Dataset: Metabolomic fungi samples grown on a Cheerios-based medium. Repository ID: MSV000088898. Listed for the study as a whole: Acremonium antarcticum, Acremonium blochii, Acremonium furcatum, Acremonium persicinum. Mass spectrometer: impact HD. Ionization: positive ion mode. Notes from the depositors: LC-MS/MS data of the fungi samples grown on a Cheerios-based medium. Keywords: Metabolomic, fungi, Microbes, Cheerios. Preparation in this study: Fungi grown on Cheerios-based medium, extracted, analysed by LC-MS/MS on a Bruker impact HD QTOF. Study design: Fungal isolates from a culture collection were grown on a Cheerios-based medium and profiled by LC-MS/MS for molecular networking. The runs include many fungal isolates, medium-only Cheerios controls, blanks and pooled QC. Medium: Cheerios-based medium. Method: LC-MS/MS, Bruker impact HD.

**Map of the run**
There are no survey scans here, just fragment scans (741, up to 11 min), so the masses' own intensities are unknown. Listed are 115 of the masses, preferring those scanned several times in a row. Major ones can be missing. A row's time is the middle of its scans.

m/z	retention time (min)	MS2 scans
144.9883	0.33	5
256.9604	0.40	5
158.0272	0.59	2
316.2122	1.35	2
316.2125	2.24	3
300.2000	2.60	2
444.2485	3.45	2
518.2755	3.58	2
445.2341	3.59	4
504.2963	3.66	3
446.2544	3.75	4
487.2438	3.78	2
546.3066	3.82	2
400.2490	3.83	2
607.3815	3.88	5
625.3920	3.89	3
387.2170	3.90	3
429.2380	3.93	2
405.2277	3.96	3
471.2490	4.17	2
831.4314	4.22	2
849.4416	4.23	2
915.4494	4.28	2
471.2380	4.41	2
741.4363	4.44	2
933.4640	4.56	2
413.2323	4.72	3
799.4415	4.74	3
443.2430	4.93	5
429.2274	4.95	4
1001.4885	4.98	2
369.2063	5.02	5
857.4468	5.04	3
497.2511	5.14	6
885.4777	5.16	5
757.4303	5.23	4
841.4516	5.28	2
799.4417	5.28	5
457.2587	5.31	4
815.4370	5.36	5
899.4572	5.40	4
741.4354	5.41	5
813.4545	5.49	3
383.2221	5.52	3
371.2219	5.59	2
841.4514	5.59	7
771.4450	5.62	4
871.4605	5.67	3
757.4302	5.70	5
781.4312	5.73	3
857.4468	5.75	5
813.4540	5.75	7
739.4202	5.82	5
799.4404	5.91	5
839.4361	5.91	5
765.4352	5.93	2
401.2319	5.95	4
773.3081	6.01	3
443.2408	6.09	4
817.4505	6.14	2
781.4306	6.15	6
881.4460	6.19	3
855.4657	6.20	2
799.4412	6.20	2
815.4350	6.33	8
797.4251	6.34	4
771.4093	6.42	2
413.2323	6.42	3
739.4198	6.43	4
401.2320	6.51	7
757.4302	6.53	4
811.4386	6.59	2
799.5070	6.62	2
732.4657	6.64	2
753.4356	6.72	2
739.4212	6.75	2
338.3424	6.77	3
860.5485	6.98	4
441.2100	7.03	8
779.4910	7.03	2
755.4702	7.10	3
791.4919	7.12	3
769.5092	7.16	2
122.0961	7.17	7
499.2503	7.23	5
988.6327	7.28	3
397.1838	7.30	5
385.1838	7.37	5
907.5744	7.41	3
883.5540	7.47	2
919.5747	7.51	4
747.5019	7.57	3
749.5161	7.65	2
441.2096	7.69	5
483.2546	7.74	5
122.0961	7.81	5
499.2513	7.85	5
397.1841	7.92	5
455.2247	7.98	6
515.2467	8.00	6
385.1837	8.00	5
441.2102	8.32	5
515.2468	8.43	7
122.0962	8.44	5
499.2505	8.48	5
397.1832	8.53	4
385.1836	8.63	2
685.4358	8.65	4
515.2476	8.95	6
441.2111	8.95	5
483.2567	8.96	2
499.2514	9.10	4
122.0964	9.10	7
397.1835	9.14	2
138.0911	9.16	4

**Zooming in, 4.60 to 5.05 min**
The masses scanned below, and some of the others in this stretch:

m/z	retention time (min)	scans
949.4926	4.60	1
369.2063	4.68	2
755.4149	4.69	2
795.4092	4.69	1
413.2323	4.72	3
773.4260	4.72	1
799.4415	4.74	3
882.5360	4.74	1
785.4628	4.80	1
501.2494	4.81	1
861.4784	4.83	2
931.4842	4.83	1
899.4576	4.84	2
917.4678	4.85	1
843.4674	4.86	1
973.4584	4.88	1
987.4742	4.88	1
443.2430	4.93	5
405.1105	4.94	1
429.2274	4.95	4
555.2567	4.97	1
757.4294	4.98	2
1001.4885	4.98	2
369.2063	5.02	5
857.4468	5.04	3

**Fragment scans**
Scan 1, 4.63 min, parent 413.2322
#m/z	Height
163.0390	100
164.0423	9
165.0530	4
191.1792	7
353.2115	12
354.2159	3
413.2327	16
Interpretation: [M+H-H2O]+ of C25H34O6; a weak lead is Stachybotrysin B, CC(=O)OC1CCC2(C)C(CCC(C)C23Cc2c(O)cc(CO)c(C=O)c2O3)C1(C)C or something close to it.
Assigned peaks:
163.0390 = C9H7O3+
191.1792 = C14H23+
353.2115 = C23H29O3+ loss of C2H4O2
413.2327 = precursor
Possible structures for C25H34O6 [M+H-H2O]+ (probability):
Stachybotrysin B, CC(=O)OC1CCC2(C)C(CCC(C)C23Cc2c(O)cc(CO)c(C=O)c2O3)C1(C)C (0.06)
Myrothecisin C, CC(=O)OC1CC=C2C(CCC(C)C2(C)Cc2c(O)cc(CO)c(C=O)c2O)C1(C)C (0.05)
none of these (0.89)

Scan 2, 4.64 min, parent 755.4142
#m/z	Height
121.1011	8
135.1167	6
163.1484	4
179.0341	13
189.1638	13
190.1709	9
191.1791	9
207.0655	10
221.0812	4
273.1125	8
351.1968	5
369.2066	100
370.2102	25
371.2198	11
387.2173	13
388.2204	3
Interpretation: Small ions: 135.1167 C10H15+, 121.1011 C9H13+.

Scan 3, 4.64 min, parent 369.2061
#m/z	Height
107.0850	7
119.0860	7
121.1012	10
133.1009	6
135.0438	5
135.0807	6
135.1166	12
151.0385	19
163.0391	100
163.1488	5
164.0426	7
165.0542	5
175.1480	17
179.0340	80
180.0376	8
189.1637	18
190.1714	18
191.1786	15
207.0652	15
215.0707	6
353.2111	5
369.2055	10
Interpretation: Ion formula C23H29O4+; adduct and structure open.
Assigned peaks:
107.0850 = C8H11+
119.0860 = C9H11+
121.1012 = C9H13+
133.1009 = C10H13+
135.0438 = C8H7O2+
135.0807 = C9H11O+
135.1166 = C10H15+
151.0385 = C8H7O3+
163.0391 = C9H7O3+
163.1488 = C12H19+
165.0542 = C9H9O3+
175.1480 = C13H19+
179.0340 = C9H7O4+
189.1637 = C14H21+
191.1786 = C14H23+
207.0652 = C11H11O4+
215.0707 = C13H11O3+
369.2055 = precursor

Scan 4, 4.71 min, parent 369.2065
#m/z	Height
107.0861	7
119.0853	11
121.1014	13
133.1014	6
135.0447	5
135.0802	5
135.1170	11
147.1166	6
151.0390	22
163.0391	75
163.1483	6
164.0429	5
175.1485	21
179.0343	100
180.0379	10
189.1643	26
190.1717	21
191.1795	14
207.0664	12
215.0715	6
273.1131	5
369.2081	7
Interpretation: Ion formula C23H29O4+; adduct and structure open.
Assigned peaks:
107.0861 = C8H11+
119.0853 = C9H11+
121.1014 = C9H13+
133.1014 = C10H13+
135.0447 = C8H7O2+
135.0802 = C9H11O+
135.1170 = C10H15+
147.1166 = C11H15+
151.0390 = C8H7O3+
163.0391 = C9H7O3+
163.1483 = C12H19+
175.1485 = C13H19+
179.0343 = C9H7O4+
189.1643 = C14H21+
191.1795 = C14H23+
207.0664 = C11H11O4+
215.0715 = C13H11O3+
273.1131 = C16H17O4+ loss of C7H12
369.2081 = precursor

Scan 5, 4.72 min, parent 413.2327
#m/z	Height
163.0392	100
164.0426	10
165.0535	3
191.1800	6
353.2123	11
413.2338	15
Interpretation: [M+H-H2O]+ of C25H34O6; a weak lead is Stachybotrysin B, CC(=O)OC1CCC2(C)C(CCC(C)C23Cc2c(O)cc(CO)c(C=O)c2O3)C1(C)C or something close to it.
Assigned peaks:
163.0392 = C9H7O3+
191.1800 = C14H23+
353.2123 = C23H29O3+ loss of C2H4O2
413.2338 = precursor
Possible structures for C25H34O6 [M+H-H2O]+ (probability):
Stachybotrysin B, CC(=O)OC1CCC2(C)C(CCC(C)C23Cc2c(O)cc(CO)c(C=O)c2O3)C1(C)C (0.06)
Myrothecisin C, CC(=O)OC1CC=C2C(CCC(C)C2(C)Cc2c(O)cc(CO)c(C=O)c2O)C1(C)C (0.05)
none of these (0.89)

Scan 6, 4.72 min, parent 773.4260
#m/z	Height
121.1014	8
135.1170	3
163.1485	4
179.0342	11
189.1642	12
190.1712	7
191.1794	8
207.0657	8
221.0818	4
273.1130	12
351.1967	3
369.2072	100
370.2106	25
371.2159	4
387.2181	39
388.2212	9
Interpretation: Ion formula C46H61O10+; adduct and structure open.
Assigned peaks:
121.1014 = C9H13+
179.0342 = C9H7O4+
189.1642 = C14H21+
191.1794 = C14H23+
207.0657 = C11H11O4+
273.1130 = C16H17O4+
369.2072 = C23H29O4+
387.2181 = C23H31O5+

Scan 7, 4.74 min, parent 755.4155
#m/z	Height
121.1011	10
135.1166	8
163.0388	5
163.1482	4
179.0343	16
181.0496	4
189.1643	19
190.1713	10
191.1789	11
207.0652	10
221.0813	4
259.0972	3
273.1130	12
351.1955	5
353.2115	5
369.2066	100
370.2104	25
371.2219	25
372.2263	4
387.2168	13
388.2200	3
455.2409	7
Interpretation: Tentative composition C46H59O9+. Another ion of the same compound would help confirm this.
Assigned peaks:
121.1011 = C9H13+
135.1166 = C10H15+
163.0388 = C9H7O3+
163.1482 = C12H19+
179.0343 = C9H7O4+
181.0496 = C9H9O4+
189.1643 = C14H21+
191.1789 = C14H23+
207.0652 = C11H11O4+
221.0813 = C12H13O4+
273.1130 = C16H17O4+
351.1955 = C23H27O3+
353.2115 = C23H29O3+
369.2066 = C23H29O4+
371.2219 = C23H31O4+
387.2168 = C23H31O5+
455.2409 = C27H35O6+

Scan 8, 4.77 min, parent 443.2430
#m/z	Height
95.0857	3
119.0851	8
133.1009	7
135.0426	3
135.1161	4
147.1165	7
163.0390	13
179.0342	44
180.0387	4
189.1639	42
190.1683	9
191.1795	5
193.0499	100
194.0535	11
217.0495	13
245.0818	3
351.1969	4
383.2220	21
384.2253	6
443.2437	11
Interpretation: Ion formula C26H35O6+; adduct and structure open.
Assigned peaks:
119.0851 = C9H11+
133.1009 = C10H13+
147.1165 = C11H15+
163.0390 = C9H7O3+
179.0342 = C9H7O4+
189.1639 = C14H21+
191.1795 = C14H23+
193.0499 = C10H9O4+
217.0495 = C12H9O4+
351.1969 = C23H27O3+ loss of C3H8O3
383.2220 = C24H31O4+ loss of C2H4O2
443.2437 = precursor

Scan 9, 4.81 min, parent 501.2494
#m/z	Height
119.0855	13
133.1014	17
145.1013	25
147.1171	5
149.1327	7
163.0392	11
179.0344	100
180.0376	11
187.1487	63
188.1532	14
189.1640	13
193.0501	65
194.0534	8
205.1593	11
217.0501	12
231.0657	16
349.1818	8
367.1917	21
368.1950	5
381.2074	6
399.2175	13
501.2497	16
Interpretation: C28H37O8+; most likely C28H36O8 as [M+H]+. No structure assigned.
Assigned peaks:
119.0855 = C9H11+
133.1014 = C10H13+
145.1013 = C11H13+
147.1171 = C11H15+
149.1327 = C11H17+
163.0392 = C9H7O3+
179.0344 = C9H7O4+
187.1487 = C14H19+
189.1640 = C14H21+
193.0501 = C10H9O4+
205.1593 = C14H21O+
217.0501 = C12H9O4+
231.0657 = C13H11O4+
349.1818 = C23H25O3+
367.1917 = C23H27O4+
381.2074 = C24H29O4+
399.2175 = C24H31O5+
501.2497 = precursor

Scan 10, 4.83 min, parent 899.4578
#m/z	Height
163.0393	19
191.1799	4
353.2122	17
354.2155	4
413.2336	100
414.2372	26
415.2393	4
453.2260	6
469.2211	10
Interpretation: Tentative composition C52H67O13+. Another ion of the same compound would help confirm this.
Assigned peaks:
163.0393 = C9H7O3+
191.1799 = C14H23+
353.2122 = C23H29O3+
413.2336 = C25H33O5+
453.2260 = C27H33O6+
469.2211 = C27H33O7+

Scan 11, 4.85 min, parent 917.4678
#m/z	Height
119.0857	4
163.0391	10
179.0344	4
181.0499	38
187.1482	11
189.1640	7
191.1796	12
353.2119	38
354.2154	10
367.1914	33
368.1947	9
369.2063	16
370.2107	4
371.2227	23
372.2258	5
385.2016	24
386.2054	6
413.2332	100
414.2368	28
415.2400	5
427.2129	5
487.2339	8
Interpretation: Ion formula C52H69O14+; adduct and structure open.
Assigned peaks:
119.0857 = C9H11+
163.0391 = C9H7O3+
179.0344 = C9H7O4+
181.0499 = C9H9O4+
187.1482 = C14H19+
189.1640 = C14H21+
191.1796 = C14H23+
353.2119 = C23H29O3+
367.1914 = C23H27O4+
369.2063 = C23H29O4+
371.2227 = C23H31O4+
385.2016 = C23H29O5+
413.2332 = C25H33O5+
427.2129 = C25H31O6+
487.2339 = C27H35O8+

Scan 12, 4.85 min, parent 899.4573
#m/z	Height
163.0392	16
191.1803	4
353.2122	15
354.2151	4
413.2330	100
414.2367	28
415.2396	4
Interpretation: Tentative composition C52H67O13+. Another ion of the same compound would help confirm this.
Assigned peaks:
163.0392 = C9H7O3+
353.2122 = C23H29O3+
413.2330 = C25H33O5+

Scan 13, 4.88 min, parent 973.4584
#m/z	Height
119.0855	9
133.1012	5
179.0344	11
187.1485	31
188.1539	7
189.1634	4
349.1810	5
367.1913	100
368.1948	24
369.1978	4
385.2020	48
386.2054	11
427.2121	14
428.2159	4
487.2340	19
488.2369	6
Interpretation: Small ions: 133.1012 C10H13+, 119.0855 C9H11+.

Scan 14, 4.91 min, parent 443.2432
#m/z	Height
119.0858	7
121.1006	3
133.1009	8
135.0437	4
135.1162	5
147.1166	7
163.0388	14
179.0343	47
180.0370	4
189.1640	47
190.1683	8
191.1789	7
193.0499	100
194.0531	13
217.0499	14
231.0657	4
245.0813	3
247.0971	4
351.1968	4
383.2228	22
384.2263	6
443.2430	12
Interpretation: Ion formula C26H35O6+; adduct and structure open.
Assigned peaks:
119.0858 = C9H11+
133.1009 = C10H13+
135.0437 = C8H7O2+
135.1162 = C10H15+
147.1166 = C11H15+
163.0388 = C9H7O3+
179.0343 = C9H7O4+
189.1640 = C14H21+
191.1789 = C14H23+
193.0499 = C10H9O4+
217.0499 = C12H9O4+
383.2228 = C24H31O4+ loss of C2H4O2
443.2430 = precursor

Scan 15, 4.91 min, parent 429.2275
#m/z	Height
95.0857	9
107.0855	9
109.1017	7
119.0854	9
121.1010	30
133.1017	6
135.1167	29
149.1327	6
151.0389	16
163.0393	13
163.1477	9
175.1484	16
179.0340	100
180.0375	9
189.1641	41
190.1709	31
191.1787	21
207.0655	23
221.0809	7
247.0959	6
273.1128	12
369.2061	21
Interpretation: C25H32O6, [M+H]+: C1(C)(C)C(OC(C)=O)CCC2(C)C1CCC(C)C21Cc2c(O)cc3c(c2O1)COC3=O or an isomer (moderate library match). Compound class: Organoheterocyclic compounds / Isocoumarans.
Assigned peaks:
95.0857 = C7H11+
107.0855 = C8H11+
109.1017 = C8H13+
119.0854 = C9H11+
121.1010 = C9H13+
133.1017 = C10H13+
135.1167 = C10H15+
149.1327 = C11H17+
151.0389 = C8H7O3+
163.0393 = C9H7O3+
163.1477 = C12H19+
175.1484 = C13H19+
179.0340 = C9H7O4+
189.1641 = C14H21+
191.1787 = C14H23+
207.0655 = C11H11O4+
221.0809 = C12H13O4+
273.1128 = C16H17O4+
369.2061 = C23H29O4+ loss of C2H4O2

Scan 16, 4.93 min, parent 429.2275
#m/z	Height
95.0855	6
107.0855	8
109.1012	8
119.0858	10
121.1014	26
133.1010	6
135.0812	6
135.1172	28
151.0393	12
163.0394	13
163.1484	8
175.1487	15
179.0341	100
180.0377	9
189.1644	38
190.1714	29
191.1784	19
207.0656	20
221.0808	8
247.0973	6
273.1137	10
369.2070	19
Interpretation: [M+H]+ of C25H32O6; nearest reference c12c(O)cc3c(c1OC1(C2)C(C)CCC2C(C)(C)C(OC(C)=O)CCC21C)COC3=O, or a close isomer. (Isocoumarans).
Assigned peaks:
95.0855 = C7H11+
107.0855 = C8H11+
109.1012 = C8H13+
119.0858 = C9H11+
121.1014 = C9H13+
133.1010 = C10H13+
135.1172 = C10H15+
151.0393 = C8H7O3+
163.0394 = C9H7O3+
163.1484 = C12H19+
175.1487 = C13H19+
179.0341 = C9H7O4+
189.1644 = C14H21+
191.1784 = C14H23+
207.0656 = C11H11O4+
221.0808 = C12H13O4+
273.1137 = C16H17O4+
369.2070 = C23H29O4+ loss of C2H4O2

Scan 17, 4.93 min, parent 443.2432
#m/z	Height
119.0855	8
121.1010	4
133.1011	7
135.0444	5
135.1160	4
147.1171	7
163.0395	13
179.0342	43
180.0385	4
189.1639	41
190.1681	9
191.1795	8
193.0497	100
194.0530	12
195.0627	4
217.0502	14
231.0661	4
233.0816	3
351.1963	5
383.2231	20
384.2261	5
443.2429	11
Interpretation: Ion formula C26H35O6+; adduct and structure open.
Assigned peaks:
119.0855 = C9H11+
121.1010 = C9H13+
133.1011 = C10H13+
135.0444 = C8H7O2+
147.1171 = C11H15+
163.0395 = C9H7O3+
179.0342 = C9H7O4+
189.1639 = C14H21+
191.1795 = C14H23+
193.0497 = C10H9O4+
217.0502 = C12H9O4+
351.1963 = C23H27O3+ loss of C3H8O3
383.2231 = C24H31O4+ loss of C2H4O2
443.2429 = precursor

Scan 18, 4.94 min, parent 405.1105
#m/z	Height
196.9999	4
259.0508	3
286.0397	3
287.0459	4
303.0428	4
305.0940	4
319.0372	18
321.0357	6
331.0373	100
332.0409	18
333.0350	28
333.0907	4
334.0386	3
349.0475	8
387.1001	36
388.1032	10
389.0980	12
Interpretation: Tentative composition C21H22ClO6+.
Assigned peaks:
196.9999 = C9H6ClO3+
287.0459 = C16H12ClO3+
319.0372 = C16H12ClO5+ loss of C5H10O
331.0373 = C17H12ClO5+ loss of C4H10O
333.0907 = C18H18ClO4+ loss of C3H4O2
349.0475 = C17H14ClO6+ loss of C4H8
387.1001 = C21H20ClO5+ loss of H2O

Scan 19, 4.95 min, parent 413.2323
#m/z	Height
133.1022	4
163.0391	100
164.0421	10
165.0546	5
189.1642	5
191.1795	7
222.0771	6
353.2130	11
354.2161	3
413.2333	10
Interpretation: [M+H-H2O]+ of C25H34O6; a weak lead is Stachybotrysin B, CC(=O)OC1CCC2(C)C(CCC(C)C23Cc2c(O)cc(CO)c(C=O)c2O3)C1(C)C or something close to it.
Assigned peaks:
163.0391 = C9H7O3+
165.0546 = C9H9O3+
189.1642 = C14H21+
191.1795 = C14H23+
353.2130 = C23H29O3+ loss of C2H4O2
413.2333 = precursor
Possible structures for C25H34O6 [M+H-H2O]+ (probability):
Stachybotrysin B, CC(=O)OC1CCC2(C)C(CCC(C)C23Cc2c(O)cc(CO)c(C=O)c2O3)C1(C)C (0.06)
Myrothecisin C, CC(=O)OC1CC=C2C(CCC(C)C2(C)Cc2c(O)cc(CO)c(C=O)c2O)C1(C)C (0.05)
none of these (0.89)

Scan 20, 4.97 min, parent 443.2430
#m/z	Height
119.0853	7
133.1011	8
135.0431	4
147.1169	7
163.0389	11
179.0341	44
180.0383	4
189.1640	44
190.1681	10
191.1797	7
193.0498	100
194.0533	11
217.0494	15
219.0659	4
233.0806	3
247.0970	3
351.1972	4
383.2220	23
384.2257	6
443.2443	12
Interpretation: Ion formula C26H35O6+; adduct and structure open.
Assigned peaks:
119.0853 = C9H11+
133.1011 = C10H13+
147.1169 = C11H15+
163.0389 = C9H7O3+
179.0341 = C9H7O4+
189.1640 = C14H21+
191.1797 = C14H23+
193.0498 = C10H9O4+
217.0494 = C12H9O4+
219.0659 = C12H11O4+
383.2220 = C24H31O4+ loss of C2H4O2
443.2443 = precursor

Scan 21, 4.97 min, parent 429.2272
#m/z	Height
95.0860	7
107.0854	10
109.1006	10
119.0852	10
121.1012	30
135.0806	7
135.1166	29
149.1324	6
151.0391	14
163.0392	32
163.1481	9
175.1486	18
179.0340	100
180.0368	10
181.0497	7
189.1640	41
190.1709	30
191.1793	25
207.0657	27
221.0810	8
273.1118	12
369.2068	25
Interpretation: [M+H]+ of C25H32O6; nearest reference CC(=O)OC1CCC2(C)C(CCC(C)C23Cc2c(O)cc4c(c2O3)COC4=O)C1(C)C, or a close isomer. Compound class: Organoheterocyclic compounds / Isocoumarans.
Assigned peaks:
95.0860 = C7H11+
107.0854 = C8H11+
109.1006 = C8H13+
119.0852 = C9H11+
121.1012 = C9H13+
135.1166 = C10H15+
149.1324 = C11H17+
151.0391 = C8H7O3+
163.0392 = C9H7O3+
163.1481 = C12H19+
175.1486 = C13H19+
179.0340 = C9H7O4+
181.0497 = C9H9O4+
189.1640 = C14H21+
191.1793 = C14H23+
207.0657 = C11H11O4+
221.0810 = C12H13O4+
273.1118 = C16H17O4+
369.2068 = C23H29O4+ loss of C2H4O2

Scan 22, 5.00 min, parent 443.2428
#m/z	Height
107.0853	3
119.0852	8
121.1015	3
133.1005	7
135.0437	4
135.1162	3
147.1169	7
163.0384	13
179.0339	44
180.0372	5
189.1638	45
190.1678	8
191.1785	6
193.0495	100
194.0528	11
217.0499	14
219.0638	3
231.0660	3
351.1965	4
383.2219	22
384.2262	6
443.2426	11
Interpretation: Ion formula C26H35O6+; adduct and structure open.
Assigned peaks:
119.0852 = C9H11+
133.1005 = C10H13+
147.1169 = C11H15+
163.0384 = C9H7O3+
179.0339 = C9H7O4+
189.1638 = C14H21+
191.1785 = C14H23+
193.0495 = C10H9O4+
217.0499 = C12H9O4+
383.2219 = C24H31O4+ loss of C2H4O2
443.2426 = precursor

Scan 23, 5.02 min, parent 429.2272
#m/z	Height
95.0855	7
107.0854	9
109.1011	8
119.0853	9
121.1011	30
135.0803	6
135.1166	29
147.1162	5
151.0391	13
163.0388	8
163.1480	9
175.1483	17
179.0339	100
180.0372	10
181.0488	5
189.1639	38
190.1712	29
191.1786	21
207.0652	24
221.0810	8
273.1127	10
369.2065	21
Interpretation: Level 3: C25H32O6 | [M+H]+ | CC(=O)OC1CCC2(C)C(CCC(C)C23Cc2c(O)cc4c(c2O3)COC4=O)C1(C)C or isomer. (Isocoumarans).
Assigned peaks:
95.0855 = C7H11+
107.0854 = C8H11+
109.1011 = C8H13+
119.0853 = C9H11+
121.1011 = C9H13+
135.1166 = C10H15+
147.1162 = C11H15+
151.0391 = C8H7O3+
163.0388 = C9H7O3+
163.1480 = C12H19+
175.1483 = C13H19+
179.0339 = C9H7O4+
181.0488 = C9H9O4+
189.1639 = C14H21+
191.1786 = C14H23+
207.0652 = C11H11O4+
221.0810 = C12H13O4+
273.1127 = C16H17O4+
369.2065 = C23H29O4+ loss of C2H4O2

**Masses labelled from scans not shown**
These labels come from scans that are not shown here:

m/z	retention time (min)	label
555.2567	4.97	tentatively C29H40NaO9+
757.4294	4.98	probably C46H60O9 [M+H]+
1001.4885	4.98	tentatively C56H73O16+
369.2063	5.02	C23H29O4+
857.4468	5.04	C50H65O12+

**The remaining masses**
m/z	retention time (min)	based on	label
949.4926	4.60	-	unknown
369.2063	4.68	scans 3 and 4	C23H29O4+
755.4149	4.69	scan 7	tentatively C46H59O9+
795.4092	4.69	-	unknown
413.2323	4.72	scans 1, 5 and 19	tentatively Stachybotrysin B or an isomer, C25H34O6 [M+H-H2O]+
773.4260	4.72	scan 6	C46H61O10+
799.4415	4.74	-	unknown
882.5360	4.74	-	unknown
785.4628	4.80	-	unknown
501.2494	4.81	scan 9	probably C28H36O8 [M+H]+
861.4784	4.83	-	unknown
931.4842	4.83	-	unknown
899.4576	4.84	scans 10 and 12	tentatively C52H67O13+
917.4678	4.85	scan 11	C52H69O14+
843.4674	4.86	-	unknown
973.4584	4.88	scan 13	unknown
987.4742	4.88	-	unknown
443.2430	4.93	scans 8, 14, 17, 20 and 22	C26H35O6+
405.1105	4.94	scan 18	tentatively C21H22ClO6+
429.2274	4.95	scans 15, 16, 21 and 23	tentatively CC(=O)OC1CCC2(C)C(CCC(C)C23Cc2c(O)cc4c(c2O3)COC4=O)C1(C)C or an isomer, C25H32O6 [M+H]+